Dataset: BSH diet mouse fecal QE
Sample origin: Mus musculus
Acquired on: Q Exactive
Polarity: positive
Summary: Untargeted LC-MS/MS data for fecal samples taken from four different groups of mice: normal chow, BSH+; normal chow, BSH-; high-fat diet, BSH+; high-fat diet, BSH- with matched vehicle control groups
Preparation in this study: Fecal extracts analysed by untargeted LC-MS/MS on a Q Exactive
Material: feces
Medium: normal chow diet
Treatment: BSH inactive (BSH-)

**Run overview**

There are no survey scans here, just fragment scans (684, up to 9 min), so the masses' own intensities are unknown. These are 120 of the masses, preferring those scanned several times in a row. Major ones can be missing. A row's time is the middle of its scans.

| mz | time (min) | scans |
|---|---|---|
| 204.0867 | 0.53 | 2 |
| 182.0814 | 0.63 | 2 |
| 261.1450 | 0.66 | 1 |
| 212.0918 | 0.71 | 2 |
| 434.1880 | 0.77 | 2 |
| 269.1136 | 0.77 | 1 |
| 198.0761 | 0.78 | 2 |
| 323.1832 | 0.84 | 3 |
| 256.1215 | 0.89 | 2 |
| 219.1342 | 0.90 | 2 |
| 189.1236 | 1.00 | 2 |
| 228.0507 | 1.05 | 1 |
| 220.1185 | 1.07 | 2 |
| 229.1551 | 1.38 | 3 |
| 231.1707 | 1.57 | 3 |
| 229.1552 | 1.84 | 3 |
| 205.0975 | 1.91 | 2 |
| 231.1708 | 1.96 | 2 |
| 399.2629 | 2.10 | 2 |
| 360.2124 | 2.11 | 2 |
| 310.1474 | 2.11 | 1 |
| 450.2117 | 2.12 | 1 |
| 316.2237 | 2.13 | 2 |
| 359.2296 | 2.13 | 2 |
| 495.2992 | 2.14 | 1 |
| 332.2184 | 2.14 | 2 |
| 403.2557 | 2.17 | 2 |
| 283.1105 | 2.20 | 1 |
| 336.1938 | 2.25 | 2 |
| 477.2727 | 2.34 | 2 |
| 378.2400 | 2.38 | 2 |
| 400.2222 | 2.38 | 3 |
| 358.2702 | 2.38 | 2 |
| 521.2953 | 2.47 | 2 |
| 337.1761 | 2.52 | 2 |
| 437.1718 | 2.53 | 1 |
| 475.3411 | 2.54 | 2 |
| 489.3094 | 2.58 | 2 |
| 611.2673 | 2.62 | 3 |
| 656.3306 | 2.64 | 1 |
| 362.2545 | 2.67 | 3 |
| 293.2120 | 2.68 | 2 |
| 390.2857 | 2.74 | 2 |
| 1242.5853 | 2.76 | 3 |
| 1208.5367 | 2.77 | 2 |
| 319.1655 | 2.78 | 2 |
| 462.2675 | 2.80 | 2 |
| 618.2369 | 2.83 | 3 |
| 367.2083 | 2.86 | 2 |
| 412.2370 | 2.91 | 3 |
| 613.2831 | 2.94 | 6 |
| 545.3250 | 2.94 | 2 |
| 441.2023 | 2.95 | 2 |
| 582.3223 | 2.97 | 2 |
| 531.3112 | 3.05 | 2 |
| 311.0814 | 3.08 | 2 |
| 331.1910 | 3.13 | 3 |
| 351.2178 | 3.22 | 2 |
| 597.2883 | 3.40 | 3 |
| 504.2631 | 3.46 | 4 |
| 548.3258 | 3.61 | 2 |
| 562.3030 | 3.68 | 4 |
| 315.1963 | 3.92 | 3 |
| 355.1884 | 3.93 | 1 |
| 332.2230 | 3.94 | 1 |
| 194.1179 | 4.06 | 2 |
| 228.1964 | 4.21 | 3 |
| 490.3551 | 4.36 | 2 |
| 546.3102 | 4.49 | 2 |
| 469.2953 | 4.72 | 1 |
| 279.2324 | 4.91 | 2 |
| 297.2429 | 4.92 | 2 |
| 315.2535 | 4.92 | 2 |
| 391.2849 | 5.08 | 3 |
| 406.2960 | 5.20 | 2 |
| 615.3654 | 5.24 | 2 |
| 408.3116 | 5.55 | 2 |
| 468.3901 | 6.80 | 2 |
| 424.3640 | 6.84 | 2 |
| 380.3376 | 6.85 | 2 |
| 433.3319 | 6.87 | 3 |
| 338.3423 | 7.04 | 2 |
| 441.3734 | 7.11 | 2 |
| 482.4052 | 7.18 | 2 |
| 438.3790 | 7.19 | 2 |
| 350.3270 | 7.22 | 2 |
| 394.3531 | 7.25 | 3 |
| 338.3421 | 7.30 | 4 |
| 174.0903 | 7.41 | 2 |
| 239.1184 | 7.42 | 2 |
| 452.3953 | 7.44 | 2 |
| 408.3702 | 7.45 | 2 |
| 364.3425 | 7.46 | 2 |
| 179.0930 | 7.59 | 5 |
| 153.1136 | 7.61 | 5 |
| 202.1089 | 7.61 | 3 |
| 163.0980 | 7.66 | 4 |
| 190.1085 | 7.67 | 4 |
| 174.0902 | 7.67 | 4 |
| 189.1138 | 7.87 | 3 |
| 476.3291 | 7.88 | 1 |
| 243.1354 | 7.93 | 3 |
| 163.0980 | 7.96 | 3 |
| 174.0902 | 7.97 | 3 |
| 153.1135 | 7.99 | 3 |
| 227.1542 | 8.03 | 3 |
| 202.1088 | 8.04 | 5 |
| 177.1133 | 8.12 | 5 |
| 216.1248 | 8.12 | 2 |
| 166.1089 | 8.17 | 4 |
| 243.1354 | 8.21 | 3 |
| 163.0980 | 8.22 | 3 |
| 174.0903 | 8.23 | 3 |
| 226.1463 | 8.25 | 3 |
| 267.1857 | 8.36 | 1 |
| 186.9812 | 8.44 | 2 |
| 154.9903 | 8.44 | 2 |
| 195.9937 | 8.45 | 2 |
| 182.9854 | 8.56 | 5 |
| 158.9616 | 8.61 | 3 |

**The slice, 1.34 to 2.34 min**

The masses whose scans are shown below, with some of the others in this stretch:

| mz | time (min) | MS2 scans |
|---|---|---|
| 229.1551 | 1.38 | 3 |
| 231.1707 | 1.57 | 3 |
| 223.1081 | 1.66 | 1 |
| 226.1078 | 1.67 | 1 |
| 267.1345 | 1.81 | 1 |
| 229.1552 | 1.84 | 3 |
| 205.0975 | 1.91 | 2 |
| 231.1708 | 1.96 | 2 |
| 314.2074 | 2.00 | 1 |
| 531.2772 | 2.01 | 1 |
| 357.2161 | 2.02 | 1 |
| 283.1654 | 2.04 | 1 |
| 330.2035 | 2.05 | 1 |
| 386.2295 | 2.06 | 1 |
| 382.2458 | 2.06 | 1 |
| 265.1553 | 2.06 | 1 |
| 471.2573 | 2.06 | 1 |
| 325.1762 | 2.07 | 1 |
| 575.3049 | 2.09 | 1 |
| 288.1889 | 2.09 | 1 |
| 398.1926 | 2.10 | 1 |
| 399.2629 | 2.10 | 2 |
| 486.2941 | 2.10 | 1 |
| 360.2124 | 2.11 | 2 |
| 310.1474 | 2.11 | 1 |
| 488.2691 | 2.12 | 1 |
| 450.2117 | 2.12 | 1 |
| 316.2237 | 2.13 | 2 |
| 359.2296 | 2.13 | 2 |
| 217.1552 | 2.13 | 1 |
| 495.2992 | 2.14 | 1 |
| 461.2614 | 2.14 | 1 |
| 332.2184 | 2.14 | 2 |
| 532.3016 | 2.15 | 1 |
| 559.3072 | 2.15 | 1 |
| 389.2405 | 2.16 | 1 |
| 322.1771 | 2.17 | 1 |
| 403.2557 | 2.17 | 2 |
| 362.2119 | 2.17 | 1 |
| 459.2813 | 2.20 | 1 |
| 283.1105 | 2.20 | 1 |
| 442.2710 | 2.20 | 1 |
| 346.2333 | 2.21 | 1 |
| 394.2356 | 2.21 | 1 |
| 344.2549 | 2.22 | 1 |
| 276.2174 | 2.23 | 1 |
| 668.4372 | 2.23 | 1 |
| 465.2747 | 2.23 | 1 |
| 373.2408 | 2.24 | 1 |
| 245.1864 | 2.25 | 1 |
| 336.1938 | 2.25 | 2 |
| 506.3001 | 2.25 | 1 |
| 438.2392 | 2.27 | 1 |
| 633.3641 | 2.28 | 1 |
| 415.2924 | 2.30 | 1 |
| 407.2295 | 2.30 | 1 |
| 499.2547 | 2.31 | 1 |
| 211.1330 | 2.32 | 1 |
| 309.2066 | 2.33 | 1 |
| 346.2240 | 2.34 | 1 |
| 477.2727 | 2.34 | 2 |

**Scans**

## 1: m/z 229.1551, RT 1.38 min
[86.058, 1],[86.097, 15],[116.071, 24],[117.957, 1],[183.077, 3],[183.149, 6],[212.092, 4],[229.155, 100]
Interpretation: C11H21N2O3+; most likely C11H20N2O3 as [M+H]+. No structure assigned. Class: Carboxylic acids and derivatives.
Peak formulas, by exact mass:
  86.097: C5H12N+
  116.071: C5H10NO2+
  183.149: C10H19N2O+ (CH2O2 lost)
  229.155: C11H21N2O3+ precursor
Structure candidates for C11H20N2O3 [M+H]+, most likely first:
  H-Ile-Pro-OH, CCC(C)C(N)C(=O)N1CCCC1C(=O)O: 17%
  Leucylproline, CC(C)CC(N)C(=O)N1CCCC1C(=O)O: 14%
  other: 69%

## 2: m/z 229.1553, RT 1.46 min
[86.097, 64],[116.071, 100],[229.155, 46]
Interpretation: C11H21N2O3+; most likely C11H20N2O3 as [M+H]+. No structure assigned. Class: Carboxylic acids and derivatives.
Peak formulas, by exact mass:
  86.097: C5H12N+
  116.071: C5H10NO2+
  229.155: C11H21N2O3+ precursor
Structure candidates for C11H20N2O3 [M+H]+, most likely first:
  H-Ile-Pro-OH, CCC(C)C(N)C(=O)N1CCCC1C(=O)O: 18%
  Leucylproline, CC(C)CC(N)C(=O)N1CCCC1C(=O)O: 14%
  other: 68%

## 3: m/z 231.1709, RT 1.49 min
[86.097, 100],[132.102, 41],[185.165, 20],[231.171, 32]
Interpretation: C11H23N2O3+; most likely C11H22N2O3 as [M+H]+. No structure assigned. Class: Carboxylic acids and derivatives.
Peak formulas, by exact mass:
  86.097: C5H12N+
  132.102: C6H14NO2+ (C5H9NO lost)
  185.165: C10H21N2O+ (CH2O2 lost)
  231.171: C11H23N2O3+ precursor
Structure candidates for C11H22N2O3 [M+H]+, most likely first:
  2-(3-isobutylureido)-3-methylpentanoic acid, CCC(C)C(NC(=O)NCC(C)C)C(=O)O: 6%
  Valylleucine, CC(C)CC(NC(=O)C(N)C(C)C)C(=O)O: 4%
  2-(5-aminopentanoylamino)-4-methylpentanoic acid, CC(C)CC(NC(=O)CCCCN)C(=O)O: 3%
  4-methyl-2-(2-methylpropylcarbamoylamino)pentanoic acid, CC(C)CNC(=O)NC(CC(C)C)C(=O)O: 3%
  other: 84%

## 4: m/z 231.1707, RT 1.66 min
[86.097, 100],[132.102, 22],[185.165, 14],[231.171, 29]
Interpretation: [M+H]+ of C11H22N2O3; a weak lead is H-Ile-Val-OH, CCC(C)C(N)C(=O)NC(C(=O)O)C(C)C or something close to it. Class: Carboxylic acids and derivatives.
Peak formulas, by exact mass:
  86.097: C5H12N+
  132.102: C6H14NO2+ (C5H9NO lost)
  185.165: C10H21N2O+ (CH2O2 lost)
  231.171: C11H23N2O3+ precursor

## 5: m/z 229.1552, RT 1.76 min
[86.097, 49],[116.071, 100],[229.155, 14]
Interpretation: [M+H]+ of C11H20N2O3; a weak lead is H-Ile-Pro-OH, CCC(C)C(N)C(=O)N1CCCC1C(=O)O or something close to it. Class: Carboxylic acids and derivatives.
Peak formulas, by exact mass:
  86.097: C5H12N+
  116.071: C5H10NO2+
  229.155: C11H21N2O3+ precursor
Structure candidates for C11H20N2O3 [M+H]+, most likely first:
  H-Ile-Pro-OH, CCC(C)C(N)C(=O)N1CCCC1C(=O)O: 37%
  Leucylproline, CC(C)CC(N)C(=O)N1CCCC1C(=O)O: 16%
  other: 47%

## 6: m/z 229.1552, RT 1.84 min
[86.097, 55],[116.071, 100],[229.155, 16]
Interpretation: [M+H]+ of C11H20N2O3; a weak lead is H-Ile-Pro-OH, CCC(C)C(N)C(=O)N1CCCC1C(=O)O or something close to it.
Peak formulas, by exact mass:
  86.097: C5H12N+
  116.071: C5H10NO2+
  229.155: C11H21N2O3+ precursor
Structure candidates for C11H20N2O3 [M+H]+, most likely first:
  H-Ile-Pro-OH, CCC(C)C(N)C(=O)N1CCCC1C(=O)O: 43%
  Leucylproline, CC(C)CC(N)C(=O)N1CCCC1C(=O)O: 16%
  other: 41%

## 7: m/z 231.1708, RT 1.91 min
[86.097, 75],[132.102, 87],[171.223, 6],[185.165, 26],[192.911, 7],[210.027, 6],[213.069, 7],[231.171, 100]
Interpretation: C11H23N2O3+; most likely C11H22N2O3 as [M+H]+. No structure assigned. Class: Carboxylic acids and derivatives.
Peak formulas, by exact mass:
  86.097: C5H12N+
  132.102: C6H14NO2+ (C5H9NO lost)
  185.165: C10H21N2O+ (CH2O2 lost)
  231.171: C11H23N2O3+ precursor
Structure candidates for C11H22N2O3 [M+H]+, most likely first:
  Valylleucine, CC(C)CC(NC(=O)C(N)C(C)C)C(=O)O: 6%
  ValylIsoleucine, CCC(C)C(NC(=O)C(N)C(C)C)C(=O)O: 6%
  other: 88%

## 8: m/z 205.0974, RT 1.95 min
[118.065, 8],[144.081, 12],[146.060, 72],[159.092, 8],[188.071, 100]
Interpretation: Tryptophan, C11H12N2O2, [M+H]+, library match (level 2). SMILES NC(Cc1c[nH]c2ccccc12)C(=O)O Alternative with the same formula: O=C(O)CNCc1c[nH]c2ccccc12.
Peak formulas, by exact mass:
  118.065: C8H8N+ (C3H5NO2 lost)
  144.081: C10H10N+ (CH3NO2 lost)
  146.060: C9H8NO+ (C2H5NO lost)
  159.092: C10H11N2+ (CH2O2 lost)
  188.071: C11H10NO2+ (NH3 lost)

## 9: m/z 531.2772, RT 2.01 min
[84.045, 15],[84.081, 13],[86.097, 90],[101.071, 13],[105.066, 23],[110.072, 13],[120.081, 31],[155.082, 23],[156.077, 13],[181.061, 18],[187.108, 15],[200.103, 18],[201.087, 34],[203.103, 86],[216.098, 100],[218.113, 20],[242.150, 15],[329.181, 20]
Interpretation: By mass alone: 156.077 C6H10N3O2+, 155.082 C7H11N2O2+, 120.081 C8H10N+, 110.072 C5H8N3+, 105.066 C3H9N2O2+, 101.071 C4H9N2O+, 86.097 C5H12N+, 84.081 C5H10N+, 84.045 C4H6NO+. Often a marker: 120.081 (phenylalanine immonium), 86.097 (leucine or isoleucine immonium); isomers are possible.

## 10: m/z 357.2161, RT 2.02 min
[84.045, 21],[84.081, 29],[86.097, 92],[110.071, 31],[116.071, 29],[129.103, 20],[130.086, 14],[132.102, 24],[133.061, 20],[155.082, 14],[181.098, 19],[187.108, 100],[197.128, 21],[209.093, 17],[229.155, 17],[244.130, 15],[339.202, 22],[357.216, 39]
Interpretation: By mass alone: 155.082 C7H11N2O2+, 132.102 C6H14NO2+, 130.086 C6H12NO2+, 129.103 C6H13N2O+, 116.071 C5H10NO2+, 110.071 C5H8N3+, 86.097 C5H12N+, 84.081 C5H10N+, 84.045 C4H6NO+. Often a marker: 110.071 (histidine immonium), 86.097 (leucine or isoleucine immonium), 84.081 (lysine or pipecolate immonium); isomers are possible.

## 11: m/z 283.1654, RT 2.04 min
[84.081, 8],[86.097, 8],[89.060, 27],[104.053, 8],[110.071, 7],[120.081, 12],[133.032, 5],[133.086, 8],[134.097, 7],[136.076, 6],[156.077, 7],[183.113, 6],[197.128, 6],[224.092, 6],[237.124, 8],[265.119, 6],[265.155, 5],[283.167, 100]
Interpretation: Best ion formula, uncertain: C14H23N2O4+. This ion alone may not settle the call.
Peak formulas, by exact mass:
  84.081: C5H10N+
  86.097: C5H12N+
  120.081: C8H10N+
  134.097: C9H12N+
  136.076: C8H10NO+
  183.113: C9H15N2O2+
  197.128: C10H17N2O2+ (C4H6O2 lost)
  224.092: C11H14NO4+ (C3H9N lost)
  237.124: C12H17N2O3+ (C2H6O lost)
  265.155: C14H21N2O3+ (H2O lost)
  283.167: C14H23N2O4+ precursor

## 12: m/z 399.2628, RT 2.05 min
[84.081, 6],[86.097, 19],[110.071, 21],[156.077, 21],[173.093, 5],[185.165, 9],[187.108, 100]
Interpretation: C19H35N4O5+; most likely C19H34N4O5 as [M+H]+. No structure assigned. Class: Polypeptides.
Peak formulas, by exact mass:
  84.081: C5H10N+
  86.097: C5H12N+
  110.071: C5H8N3+
  156.077: C6H10N3O2+
  173.093: C7H13N2O3+
  185.165: C10H21N2O+
  187.108: C8H15N2O3+
Structure candidates for C19H34N4O5 [M+H]+, most likely first:
  CCC(C)C(NC(=O)C(N)C(C)C)C(=O)N1CCCC1C(=O)NC(C)C(=O)O (in silico): 7%
  CC(C)CC(N)C(=O)NC(C(=O)N1CCCC1C(=O)NC(C)C(=O)O)C(C)C (in silico): 5%
  CCC(C)C(N)C(=O)NC(C(=O)N1CCCC1C(=O)NC(C)C(=O)O)C(C)C (in silico): 3%
  CC(C)CC(NC(=O)C(N)C(C)C)C(=O)N1CCCC1C(=O)NC(C)C(=O)O (in silico): 3%
  other: 82%

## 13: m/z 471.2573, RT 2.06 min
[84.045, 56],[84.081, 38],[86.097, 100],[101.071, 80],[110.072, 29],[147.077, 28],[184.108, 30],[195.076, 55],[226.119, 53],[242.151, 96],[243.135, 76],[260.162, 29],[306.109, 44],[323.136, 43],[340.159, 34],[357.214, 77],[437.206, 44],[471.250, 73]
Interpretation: By mass alone: 147.077 C5H11N2O3+, 110.072 C5H8N3+, 101.071 C4H9N2O+, 86.097 C5H12N+, 84.081 C5H10N+, 84.045 C4H6NO+. Often a marker: 110.072 (histidine immonium), 86.097 (leucine or isoleucine immonium), 84.081 (lysine or pipecolate immonium); isomers are possible. Formula candidates: C20H35N6O7+ 0.21.

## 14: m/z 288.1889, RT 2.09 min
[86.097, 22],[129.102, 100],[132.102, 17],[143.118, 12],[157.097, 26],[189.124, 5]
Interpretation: By mass alone: 132.102 C6H14NO2+, 86.097 C5H12N+. Often a marker: 86.097 (leucine or isoleucine immonium); isomers are possible.

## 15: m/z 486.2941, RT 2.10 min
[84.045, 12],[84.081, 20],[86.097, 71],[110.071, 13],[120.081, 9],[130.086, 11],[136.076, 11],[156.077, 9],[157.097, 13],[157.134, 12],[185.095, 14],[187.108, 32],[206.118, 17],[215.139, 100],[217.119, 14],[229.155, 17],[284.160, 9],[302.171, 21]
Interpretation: By mass alone: 157.134 C8H17N2O+, 157.097 C7H13N2O2+, 156.077 C6H10N3O2+, 136.076 C8H10NO+, 130.086 C6H12NO2+, 120.081 C8H10N+, 110.071 C5H8N3+, 86.097 C5H12N+, 84.081 C5H10N+, 84.045 C4H6NO+. Often a marker: 86.097 (leucine or isoleucine immonium), 84.081 (lysine or pipecolate immonium); isomers are possible.

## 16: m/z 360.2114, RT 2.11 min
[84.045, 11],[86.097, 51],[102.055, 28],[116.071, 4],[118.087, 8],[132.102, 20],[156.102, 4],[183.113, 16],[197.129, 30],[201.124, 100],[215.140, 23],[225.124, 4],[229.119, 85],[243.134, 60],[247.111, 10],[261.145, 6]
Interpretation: By mass alone: 132.102 C6H14NO2+, 118.087 C5H12NO2+, 102.055 C4H8NO2+, 86.097 C5H12N+, 84.045 C4H6NO+. Often a marker: 86.097 (leucine or isoleucine immonium); isomers are possible.

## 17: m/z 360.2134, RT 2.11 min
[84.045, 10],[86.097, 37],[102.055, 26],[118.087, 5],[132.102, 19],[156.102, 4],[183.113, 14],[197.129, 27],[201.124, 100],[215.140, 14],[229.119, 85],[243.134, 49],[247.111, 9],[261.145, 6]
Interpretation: [M+H]+ of C16H29N3O6; a weak lead is Leu-Glu-Val, CC(C)CC(N)C(=O)NC(CCC(=O)O)C(=O)NC(C(=O)O)C(C)C or something close to it.
Peak formulas, by exact mass:
  84.045: C4H6NO+
  86.097: C5H12N+
  102.055: C4H8NO2+
  118.087: C5H12NO2+
  132.102: C6H14NO2+
  156.102: C8H14NO2+
  183.113: C9H15N2O2+
  197.129: C10H17N2O2+
  201.124: C9H17N2O3+
  215.140: C10H19N2O3+
  229.119: C10H17N2O4+
  243.134: C11H19N2O4+
  261.145: C11H21N2O5+ (C5H9NO lost)

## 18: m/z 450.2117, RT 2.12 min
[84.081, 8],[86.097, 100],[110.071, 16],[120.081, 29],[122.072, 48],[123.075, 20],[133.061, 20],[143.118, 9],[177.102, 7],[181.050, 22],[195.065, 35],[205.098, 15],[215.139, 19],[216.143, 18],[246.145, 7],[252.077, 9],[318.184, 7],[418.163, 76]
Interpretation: C23H32NO8+; most likely C23H32NO8 as [M]+. No structure assigned. This scan alone may not settle the call.
Peak formulas, by exact mass:
  84.081: C5H10N+
  86.097: C5H12N+
  120.081: C8H10N+
  181.050: C9H9O4+
  195.065: C10H11O4+
  418.163: C22H26O8+•
Structure candidates for C23H32NO8 [M]+, most likely first:
  COc1cc(C(O)C(CO)Oc2ccc(C(=O)OCC[N+](C)(C)C)cc2OC)ccc1O (in silico): 14%
  other: 86%

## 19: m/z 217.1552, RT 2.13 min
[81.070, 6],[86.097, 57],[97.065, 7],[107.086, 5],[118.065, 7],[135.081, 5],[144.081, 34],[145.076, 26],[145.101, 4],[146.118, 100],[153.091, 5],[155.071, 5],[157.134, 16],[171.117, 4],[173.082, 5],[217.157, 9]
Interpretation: Best ion formula, uncertain: C10H21N2O3+.
Peak formulas, by exact mass:
  81.070: C6H9+
  86.097: C5H12N+
  97.065: C6H9O+
  107.086: C8H11+
  118.065: C8H8N+
  135.081: C9H11O+
  146.118: C7H16NO2+ (C3H5NO lost)
  153.091: C9H13O2+
  157.134: C8H17N2O+ (C2H4O2 lost)
  217.157: C10H21N2O3+ precursor

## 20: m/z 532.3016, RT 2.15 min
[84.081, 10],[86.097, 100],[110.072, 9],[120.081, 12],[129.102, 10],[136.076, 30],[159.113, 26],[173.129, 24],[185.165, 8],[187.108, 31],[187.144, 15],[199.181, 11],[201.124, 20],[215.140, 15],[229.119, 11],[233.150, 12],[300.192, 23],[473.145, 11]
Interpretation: By mass alone: 173.129 C8H17N2O2+, 159.113 C7H15N2O2+, 136.076 C8H10NO+, 129.102 C6H13N2O+, 120.081 C8H10N+, 110.072 C5H8N3+, 86.097 C5H12N+, 84.081 C5H10N+. Often a marker: 136.076 (tyrosine immonium), 86.097 (leucine or isoleucine immonium); isomers are possible. Formula candidates: C28H42N3O7+ 0.19.

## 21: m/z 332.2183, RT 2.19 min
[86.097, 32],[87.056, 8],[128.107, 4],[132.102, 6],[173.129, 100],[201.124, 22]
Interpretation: C15H30N3O5+; most likely C15H29N3O5 as [M+H]+. No structure assigned. Class: Carboxylic acids and derivatives.
Peak formulas, by exact mass:
  86.097: C5H12N+
  87.056: C3H7N2O+
  128.107: C7H14NO+
  132.102: C6H14NO2+
  173.129: C8H17N2O2+
  201.124: C9H17N2O3+
Structure candidates for C15H29N3O5 [M+H]+, most likely first:
  Ser-Ile-Ile, CCC(C)C(NC(=O)C(NC(=O)C(N)CO)C(C)CC)C(=O)O: 16%
  Ser-Ile-Leu, CCC(C)C(NC(=O)C(N)CO)C(=O)NC(CC(C)C)C(=O)O: 10%
  Ser-Leu-Leu, CC(C)CC(NC(=O)C(CC(C)C)NC(=O)C(N)CO)C(=O)O: 4%
  Ser-Leu-Ile, CCC(C)C(NC(=O)C(CC(C)C)NC(=O)C(N)CO)C(=O)O: 4%
  other: 66%

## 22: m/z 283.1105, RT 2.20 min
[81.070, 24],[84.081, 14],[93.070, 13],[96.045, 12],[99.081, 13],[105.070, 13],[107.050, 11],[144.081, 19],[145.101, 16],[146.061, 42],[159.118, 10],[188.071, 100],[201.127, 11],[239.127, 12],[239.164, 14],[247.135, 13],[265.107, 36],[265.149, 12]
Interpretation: By mass alone: 145.101 C11H13+, 144.081 C10H10N+, 107.050 C7H7O+, 105.070 C8H9+, 99.081 C6H11O+, 96.045 C5H6NO+, 93.070 C7H9+, 84.081 C5H10N+, 81.070 C6H9+.

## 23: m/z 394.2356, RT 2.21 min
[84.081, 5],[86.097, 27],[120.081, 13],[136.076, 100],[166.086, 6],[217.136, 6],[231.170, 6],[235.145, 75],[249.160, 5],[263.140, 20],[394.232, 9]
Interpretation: [M+H]+ of C20H31N3O5; a weak lead is Tyr-Leu-Val, CC(C)CC(NC(=O)C(N)Cc1ccc(O)cc1)C(=O)NC(C(=O)O)C(C)C or something close to it. Class: Carboxylic acids and derivatives.
Peak formulas, by exact mass:
  84.081: C5H10N+
  86.097: C5H12N+
  120.081: C8H10N+
  136.076: C8H10NO+
  166.086: C9H12NO2+
  231.170: C11H23N2O3+
  235.145: C13H19N2O2+
  249.160: C14H21N2O2+
  263.140: C14H19N2O3+
  394.232: C20H32N3O5+ precursor
Structure candidates for C20H31N3O5 [M+H]+, most likely first:
  Tyr-Leu-Val, CC(C)CC(NC(=O)C(N)Cc1ccc(O)cc1)C(=O)NC(C(=O)O)C(C)C: 35%
  Tyr-Ile-Val, CCC(C)C(NC(=O)C(N)Cc1ccc(O)cc1)C(=O)NC(C(=O)O)C(C)C: 5%
  Tyr-Val-Leu, CC(C)CC(NC(=O)C(NC(=O)C(N)Cc1ccc(O)cc1)C(C)C)C(=O)O: 4%
  other: 56%

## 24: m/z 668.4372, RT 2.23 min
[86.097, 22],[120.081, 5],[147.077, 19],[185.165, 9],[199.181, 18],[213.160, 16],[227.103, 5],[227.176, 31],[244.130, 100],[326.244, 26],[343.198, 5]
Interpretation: C32H58N7O8+; most likely C32H57N7O8 as [M+H]+. No structure assigned.
Peak formulas, by exact mass:
  86.097: C5H12N+
  120.081: C8H10N+
  147.077: C5H11N2O3+
  185.165: C10H21N2O+
  199.181: C11H23N2O+
  213.160: C11H21N2O2+
  227.103: C10H15N2O4+
  227.176: C12H23N2O2+
  244.130: C10H18N3O4+
  326.244: C17H32N3O3+
  343.198: C15H27N4O5+

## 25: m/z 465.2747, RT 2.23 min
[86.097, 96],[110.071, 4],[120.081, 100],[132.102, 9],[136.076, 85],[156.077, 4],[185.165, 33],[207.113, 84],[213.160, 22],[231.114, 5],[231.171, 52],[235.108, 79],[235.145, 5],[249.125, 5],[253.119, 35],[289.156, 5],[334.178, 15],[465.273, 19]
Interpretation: By mass alone: 136.076 C8H10NO+, 132.102 C6H14NO2+, 120.081 C8H10N+, 86.097 C5H12N+. Often a marker: 136.076 (tyrosine immonium), 120.081 (phenylalanine immonium), 86.097 (leucine or isoleucine immonium); isomers are possible. Formula candidates: C28H37N2O4+ 0.15.

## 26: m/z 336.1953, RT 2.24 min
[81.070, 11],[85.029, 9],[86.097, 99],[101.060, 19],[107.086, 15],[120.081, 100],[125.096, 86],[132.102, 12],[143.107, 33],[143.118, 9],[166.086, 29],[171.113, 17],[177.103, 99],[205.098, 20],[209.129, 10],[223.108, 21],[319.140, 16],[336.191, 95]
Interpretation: By mass alone: 171.113 C8H15N2O2+, 166.086 C9H12NO2+, 143.118 C7H15N2O+, 143.107 C8H15O2+, 132.102 C6H14NO2+, 125.096 C8H13O+, 120.081 C8H10N+, 107.086 C8H11+, 101.060 C5H9O2+, 86.097 C5H12N+, 85.029 C4H5O2+, 81.070 C6H9+. Often a marker: 120.081 (phenylalanine immonium), 86.097 (leucine or isoleucine immonium); isomers are possible. Formula candidates: C14H30N3O4S+ 0.37.

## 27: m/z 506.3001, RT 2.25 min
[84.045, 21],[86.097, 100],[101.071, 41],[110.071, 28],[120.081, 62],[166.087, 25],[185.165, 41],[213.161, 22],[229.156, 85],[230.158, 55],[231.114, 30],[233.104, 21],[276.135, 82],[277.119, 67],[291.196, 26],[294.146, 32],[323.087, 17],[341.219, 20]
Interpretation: By mass alone: 166.087 C9H12NO2+, 120.081 C8H10N+, 110.071 C5H8N3+, 101.071 C4H9N2O+, 86.097 C5H12N+, 84.045 C4H6NO+. Often a marker: 120.081 (phenylalanine immonium), 110.071 (histidine immonium), 86.097 (leucine or isoleucine immonium); isomers are possible. Formula candidates: C28H41N3NaO4+ 0.10.

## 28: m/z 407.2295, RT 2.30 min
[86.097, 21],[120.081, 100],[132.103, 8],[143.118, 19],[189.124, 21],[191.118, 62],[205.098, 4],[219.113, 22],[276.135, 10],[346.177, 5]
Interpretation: C20H31N4O5+; most likely C20H30N4O5 as [M+H]+. No structure assigned. Class: Polypeptides.
Peak formulas, by exact mass:
  86.097: C5H12N+
  120.081: C8H10N+
  132.103: C6H14NO2+
  143.118: C7H15N2O+
  189.124: C8H17N2O3+
  191.118: C11H15N2O+
  205.098: C11H13N2O2+
  219.113: C12H15N2O2+
  276.135: C14H18N3O3+
  346.177: C18H24N3O4+ (C2H7NO lost)
Structure candidates for C20H30N4O5 [M+H]+, most likely first:
  CCC(C)C(NC(=O)CNC(=O)C(Cc1ccccc1)NC(=O)C(C)N)C(=O)O (in silico): 10%
  CC(C)CC(NC(=O)CNC(=O)C(Cc1ccccc1)NC(=O)C(C)N)C(=O)O (in silico): 3%
  other: 87%

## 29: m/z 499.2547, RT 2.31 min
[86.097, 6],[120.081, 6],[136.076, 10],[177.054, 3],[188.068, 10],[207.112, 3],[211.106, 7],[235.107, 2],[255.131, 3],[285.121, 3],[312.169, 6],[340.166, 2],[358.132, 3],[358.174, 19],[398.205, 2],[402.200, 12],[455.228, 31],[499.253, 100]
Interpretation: C24H36N4NaO6+; most likely C24H36N4O6 as [M+Na]+. No structure assigned.
Peak formulas, by exact mass:
  86.097: C5H12N+
  120.081: C8H10N+
  136.076: C8H10NO+
  177.054: C10H9O3+
  188.068: C9H11NNaO2+
  207.112: C11H15N2O2+
  211.106: C8H16N2NaO3+
  235.107: C12H15N2O3+
  312.169: C16H23N3NaO2+
  340.166: C19H22N3O3+
  358.174: C17H25N3NaO4+
  398.205: C20H29N3NaO4+
  402.200: C19H29N3NaO5+ (C5H7NO lost)
  455.228: C22H32N4NaO5+ (C2H4O lost)
  499.253: C24H36N4NaO6+ precursor
Structure candidates for C24H36N4O6 [M+Na]+, most likely first:
  CCC(C)C(NC(=O)C(N)C(C)O)C(=O)NC(Cc1ccccc1)C(=O)N1CCCC1C(=O)O (in silico): 11%
  CC(C)CC(NC(=O)C(N)C(C)O)C(=O)NC(Cc1ccccc1)C(=O)N1CCCC1C(=O)O (in silico): 4%
  other: 85%

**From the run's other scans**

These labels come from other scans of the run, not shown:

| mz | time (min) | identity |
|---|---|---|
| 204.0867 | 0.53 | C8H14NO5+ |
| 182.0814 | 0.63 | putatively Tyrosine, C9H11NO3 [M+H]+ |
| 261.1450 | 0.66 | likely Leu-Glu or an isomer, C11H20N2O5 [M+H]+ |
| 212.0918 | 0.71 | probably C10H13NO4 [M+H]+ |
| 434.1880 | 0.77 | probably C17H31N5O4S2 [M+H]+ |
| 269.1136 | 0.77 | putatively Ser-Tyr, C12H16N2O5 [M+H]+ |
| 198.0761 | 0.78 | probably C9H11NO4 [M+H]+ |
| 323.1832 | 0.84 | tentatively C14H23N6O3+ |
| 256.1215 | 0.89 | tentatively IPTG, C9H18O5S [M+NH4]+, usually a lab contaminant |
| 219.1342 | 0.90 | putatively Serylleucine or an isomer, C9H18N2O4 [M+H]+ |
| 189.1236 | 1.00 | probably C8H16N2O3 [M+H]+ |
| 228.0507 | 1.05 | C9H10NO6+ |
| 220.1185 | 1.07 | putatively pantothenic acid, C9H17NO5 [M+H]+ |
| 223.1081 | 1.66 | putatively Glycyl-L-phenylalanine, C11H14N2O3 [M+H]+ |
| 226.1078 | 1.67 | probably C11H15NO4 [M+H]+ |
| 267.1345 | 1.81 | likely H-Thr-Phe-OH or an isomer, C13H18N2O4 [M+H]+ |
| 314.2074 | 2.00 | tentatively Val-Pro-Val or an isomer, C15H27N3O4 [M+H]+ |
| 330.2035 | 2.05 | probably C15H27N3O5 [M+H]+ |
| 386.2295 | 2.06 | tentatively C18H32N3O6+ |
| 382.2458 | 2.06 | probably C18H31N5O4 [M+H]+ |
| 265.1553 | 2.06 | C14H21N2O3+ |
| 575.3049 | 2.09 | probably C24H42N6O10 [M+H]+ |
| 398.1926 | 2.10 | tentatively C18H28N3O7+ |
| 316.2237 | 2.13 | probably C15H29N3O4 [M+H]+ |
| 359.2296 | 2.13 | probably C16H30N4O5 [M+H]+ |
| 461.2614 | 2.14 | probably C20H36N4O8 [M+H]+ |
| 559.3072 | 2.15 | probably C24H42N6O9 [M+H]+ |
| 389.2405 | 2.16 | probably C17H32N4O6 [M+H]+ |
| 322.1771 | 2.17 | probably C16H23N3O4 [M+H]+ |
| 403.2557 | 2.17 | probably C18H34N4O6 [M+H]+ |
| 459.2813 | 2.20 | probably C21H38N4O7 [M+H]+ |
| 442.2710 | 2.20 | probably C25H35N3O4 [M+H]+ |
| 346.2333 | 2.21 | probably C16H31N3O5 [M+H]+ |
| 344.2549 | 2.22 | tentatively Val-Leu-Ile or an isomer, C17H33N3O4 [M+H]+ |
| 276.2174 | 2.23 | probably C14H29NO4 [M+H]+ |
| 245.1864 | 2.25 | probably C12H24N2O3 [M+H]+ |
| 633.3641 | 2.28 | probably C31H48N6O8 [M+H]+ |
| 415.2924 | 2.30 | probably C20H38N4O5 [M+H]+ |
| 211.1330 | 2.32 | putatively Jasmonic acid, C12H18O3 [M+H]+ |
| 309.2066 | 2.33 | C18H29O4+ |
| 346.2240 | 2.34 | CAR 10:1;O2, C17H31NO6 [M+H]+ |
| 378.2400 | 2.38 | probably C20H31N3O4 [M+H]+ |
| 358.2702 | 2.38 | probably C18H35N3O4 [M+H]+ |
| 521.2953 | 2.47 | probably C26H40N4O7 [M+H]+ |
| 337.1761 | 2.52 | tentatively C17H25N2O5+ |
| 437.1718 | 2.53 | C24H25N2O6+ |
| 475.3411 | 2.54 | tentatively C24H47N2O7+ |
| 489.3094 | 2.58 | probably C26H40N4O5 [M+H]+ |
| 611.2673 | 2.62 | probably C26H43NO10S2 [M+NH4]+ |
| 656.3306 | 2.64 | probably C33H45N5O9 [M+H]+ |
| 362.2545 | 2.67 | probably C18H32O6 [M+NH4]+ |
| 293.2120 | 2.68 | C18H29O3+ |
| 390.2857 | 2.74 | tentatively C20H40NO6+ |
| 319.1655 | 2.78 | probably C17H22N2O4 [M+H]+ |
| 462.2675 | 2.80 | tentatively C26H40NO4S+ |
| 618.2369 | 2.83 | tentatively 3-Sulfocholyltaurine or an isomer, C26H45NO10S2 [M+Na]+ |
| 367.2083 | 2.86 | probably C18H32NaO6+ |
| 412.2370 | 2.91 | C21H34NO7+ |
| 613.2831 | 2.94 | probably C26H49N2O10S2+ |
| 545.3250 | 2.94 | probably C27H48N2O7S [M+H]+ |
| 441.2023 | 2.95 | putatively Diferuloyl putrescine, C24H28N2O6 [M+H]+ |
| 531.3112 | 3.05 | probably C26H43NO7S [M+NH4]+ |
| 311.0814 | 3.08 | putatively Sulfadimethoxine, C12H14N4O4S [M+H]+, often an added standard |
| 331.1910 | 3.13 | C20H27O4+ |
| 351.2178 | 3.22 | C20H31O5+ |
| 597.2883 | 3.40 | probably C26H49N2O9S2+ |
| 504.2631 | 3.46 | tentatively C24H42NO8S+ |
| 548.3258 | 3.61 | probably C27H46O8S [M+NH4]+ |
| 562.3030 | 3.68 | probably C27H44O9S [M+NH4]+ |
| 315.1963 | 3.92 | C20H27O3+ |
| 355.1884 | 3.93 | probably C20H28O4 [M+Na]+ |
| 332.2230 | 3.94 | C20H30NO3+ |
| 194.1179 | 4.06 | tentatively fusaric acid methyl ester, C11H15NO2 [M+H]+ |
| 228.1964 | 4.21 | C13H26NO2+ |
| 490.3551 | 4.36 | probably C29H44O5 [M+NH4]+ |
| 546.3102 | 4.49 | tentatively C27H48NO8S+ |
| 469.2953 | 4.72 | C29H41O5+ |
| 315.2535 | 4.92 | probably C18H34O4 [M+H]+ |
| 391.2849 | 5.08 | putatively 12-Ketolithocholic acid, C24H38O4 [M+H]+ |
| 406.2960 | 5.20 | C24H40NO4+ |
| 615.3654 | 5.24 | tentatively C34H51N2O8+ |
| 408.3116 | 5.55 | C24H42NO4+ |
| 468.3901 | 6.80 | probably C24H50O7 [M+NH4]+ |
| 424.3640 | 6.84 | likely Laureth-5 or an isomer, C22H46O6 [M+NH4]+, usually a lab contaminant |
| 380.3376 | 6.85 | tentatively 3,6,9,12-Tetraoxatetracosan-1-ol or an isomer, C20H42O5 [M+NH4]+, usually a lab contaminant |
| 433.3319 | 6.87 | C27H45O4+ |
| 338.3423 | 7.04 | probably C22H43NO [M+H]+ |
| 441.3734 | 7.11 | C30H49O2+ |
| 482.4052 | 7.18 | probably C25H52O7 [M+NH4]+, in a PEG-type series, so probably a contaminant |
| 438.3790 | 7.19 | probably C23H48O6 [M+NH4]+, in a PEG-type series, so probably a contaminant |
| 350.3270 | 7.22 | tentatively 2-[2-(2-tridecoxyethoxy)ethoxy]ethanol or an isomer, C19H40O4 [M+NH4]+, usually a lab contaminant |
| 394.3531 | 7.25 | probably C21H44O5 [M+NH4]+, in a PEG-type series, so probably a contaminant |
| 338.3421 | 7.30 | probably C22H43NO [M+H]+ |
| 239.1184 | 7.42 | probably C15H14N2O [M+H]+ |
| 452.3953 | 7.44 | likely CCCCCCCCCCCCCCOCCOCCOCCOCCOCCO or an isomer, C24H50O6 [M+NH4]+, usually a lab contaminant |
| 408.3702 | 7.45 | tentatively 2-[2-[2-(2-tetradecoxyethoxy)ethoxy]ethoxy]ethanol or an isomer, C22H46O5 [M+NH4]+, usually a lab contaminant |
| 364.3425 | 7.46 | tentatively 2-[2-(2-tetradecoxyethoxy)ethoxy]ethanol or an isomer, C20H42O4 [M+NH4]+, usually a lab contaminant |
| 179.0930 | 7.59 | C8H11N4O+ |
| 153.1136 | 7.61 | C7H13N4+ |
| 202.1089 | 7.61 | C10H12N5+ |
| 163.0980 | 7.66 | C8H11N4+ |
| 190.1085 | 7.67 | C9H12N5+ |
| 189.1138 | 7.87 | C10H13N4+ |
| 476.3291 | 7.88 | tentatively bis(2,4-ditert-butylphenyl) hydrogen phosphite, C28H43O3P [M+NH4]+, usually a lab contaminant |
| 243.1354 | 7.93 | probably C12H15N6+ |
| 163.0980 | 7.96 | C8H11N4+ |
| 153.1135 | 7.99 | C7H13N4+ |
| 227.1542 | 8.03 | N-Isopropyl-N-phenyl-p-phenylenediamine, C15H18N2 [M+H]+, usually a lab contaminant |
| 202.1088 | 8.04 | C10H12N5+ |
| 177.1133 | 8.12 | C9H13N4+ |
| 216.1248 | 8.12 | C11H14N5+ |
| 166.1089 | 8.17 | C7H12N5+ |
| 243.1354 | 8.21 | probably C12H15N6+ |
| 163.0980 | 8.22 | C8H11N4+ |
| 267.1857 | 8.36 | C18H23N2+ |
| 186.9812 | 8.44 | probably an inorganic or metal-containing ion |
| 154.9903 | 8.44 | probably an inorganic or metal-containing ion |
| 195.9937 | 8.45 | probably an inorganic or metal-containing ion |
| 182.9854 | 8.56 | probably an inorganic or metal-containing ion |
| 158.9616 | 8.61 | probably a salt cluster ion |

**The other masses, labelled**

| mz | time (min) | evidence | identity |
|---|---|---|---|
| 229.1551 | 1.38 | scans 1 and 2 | probably C11H20N2O3 [M+H]+ |
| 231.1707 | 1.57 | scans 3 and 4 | tentatively H-Ile-Val-OH or an isomer, C11H22N2O3 [M+H]+ |
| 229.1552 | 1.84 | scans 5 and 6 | tentatively H-Ile-Pro-OH or an isomer, C11H20N2O3 [M+H]+ |
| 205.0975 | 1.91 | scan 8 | putatively Tryptophan or an isomer, C11H12N2O2 [M+H]+ |
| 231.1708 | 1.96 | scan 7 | probably C11H22N2O3 [M+H]+ |
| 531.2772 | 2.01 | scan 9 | unlabelled |
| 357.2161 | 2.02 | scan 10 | unlabelled |
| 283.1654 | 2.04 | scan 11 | tentatively C14H23N2O4+ |
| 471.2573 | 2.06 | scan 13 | unlabelled |
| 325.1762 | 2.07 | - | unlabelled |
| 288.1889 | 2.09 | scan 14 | unlabelled |
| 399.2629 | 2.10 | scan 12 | probably C19H34N4O5 [M+H]+ |
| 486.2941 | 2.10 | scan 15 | unlabelled |
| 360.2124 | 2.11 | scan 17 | tentatively Leu-Glu-Val or an isomer, C16H29N3O6 [M+H]+ |
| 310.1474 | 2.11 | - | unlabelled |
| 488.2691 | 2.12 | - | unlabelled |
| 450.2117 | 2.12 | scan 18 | probably C23H32NO8 [M]+ |
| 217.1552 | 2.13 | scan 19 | tentatively C10H21N2O3+ |
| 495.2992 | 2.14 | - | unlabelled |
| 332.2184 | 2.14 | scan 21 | probably C15H29N3O5 [M+H]+ |
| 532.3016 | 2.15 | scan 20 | unlabelled |
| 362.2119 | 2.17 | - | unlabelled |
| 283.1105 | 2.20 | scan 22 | unlabelled |
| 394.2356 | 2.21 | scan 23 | tentatively Tyr-Leu-Val or an isomer, C20H31N3O5 [M+H]+ |
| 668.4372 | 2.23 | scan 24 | probably C32H57N7O8 [M+H]+ |
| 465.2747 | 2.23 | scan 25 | unlabelled |
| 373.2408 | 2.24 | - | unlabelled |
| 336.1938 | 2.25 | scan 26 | unlabelled |
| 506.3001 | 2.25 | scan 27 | unlabelled |
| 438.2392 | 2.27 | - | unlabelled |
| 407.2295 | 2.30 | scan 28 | probably C20H30N4O5 [M+H]+ |
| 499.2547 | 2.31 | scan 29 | probably C24H36N4O6 [M+Na]+ |
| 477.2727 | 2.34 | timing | probably [M+H]+ of the molecule that gives 499.2547 (C24H36N4O6) |
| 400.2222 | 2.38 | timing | probably [M+Na]+ of the molecule that gives 378.2400 (C20H31N3O4) |
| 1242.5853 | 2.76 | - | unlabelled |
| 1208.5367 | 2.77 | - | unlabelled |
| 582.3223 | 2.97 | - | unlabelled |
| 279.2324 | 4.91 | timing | probably [M+H-2H2O]+ of the molecule that gives 315.2535 (C18H34O4) |
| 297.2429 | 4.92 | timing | probably [M+H-H2O]+ of the molecule that gives 315.2535 (C18H34O4) |
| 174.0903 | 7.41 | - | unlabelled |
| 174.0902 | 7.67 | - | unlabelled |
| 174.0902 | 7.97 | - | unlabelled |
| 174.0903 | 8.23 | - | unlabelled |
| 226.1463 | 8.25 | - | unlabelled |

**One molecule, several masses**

- At 2.31 min, 2 masses probably come from one molecule, C24H36N4O6: 499.2547 [M+Na]+ and 477.2727 [M+H]+.
- At 2.38 min, 2 masses probably come from one molecule, C20H31N3O4: 378.2400 [M+H]+ and 400.2222 [M+Na]+.
- At 4.92 min, 3 masses probably come from one molecule, C18H34O4: 315.2535 [M+H]+, 297.2429 [M+H-H2O]+ and 279.2324 [M+H-2H2O]+.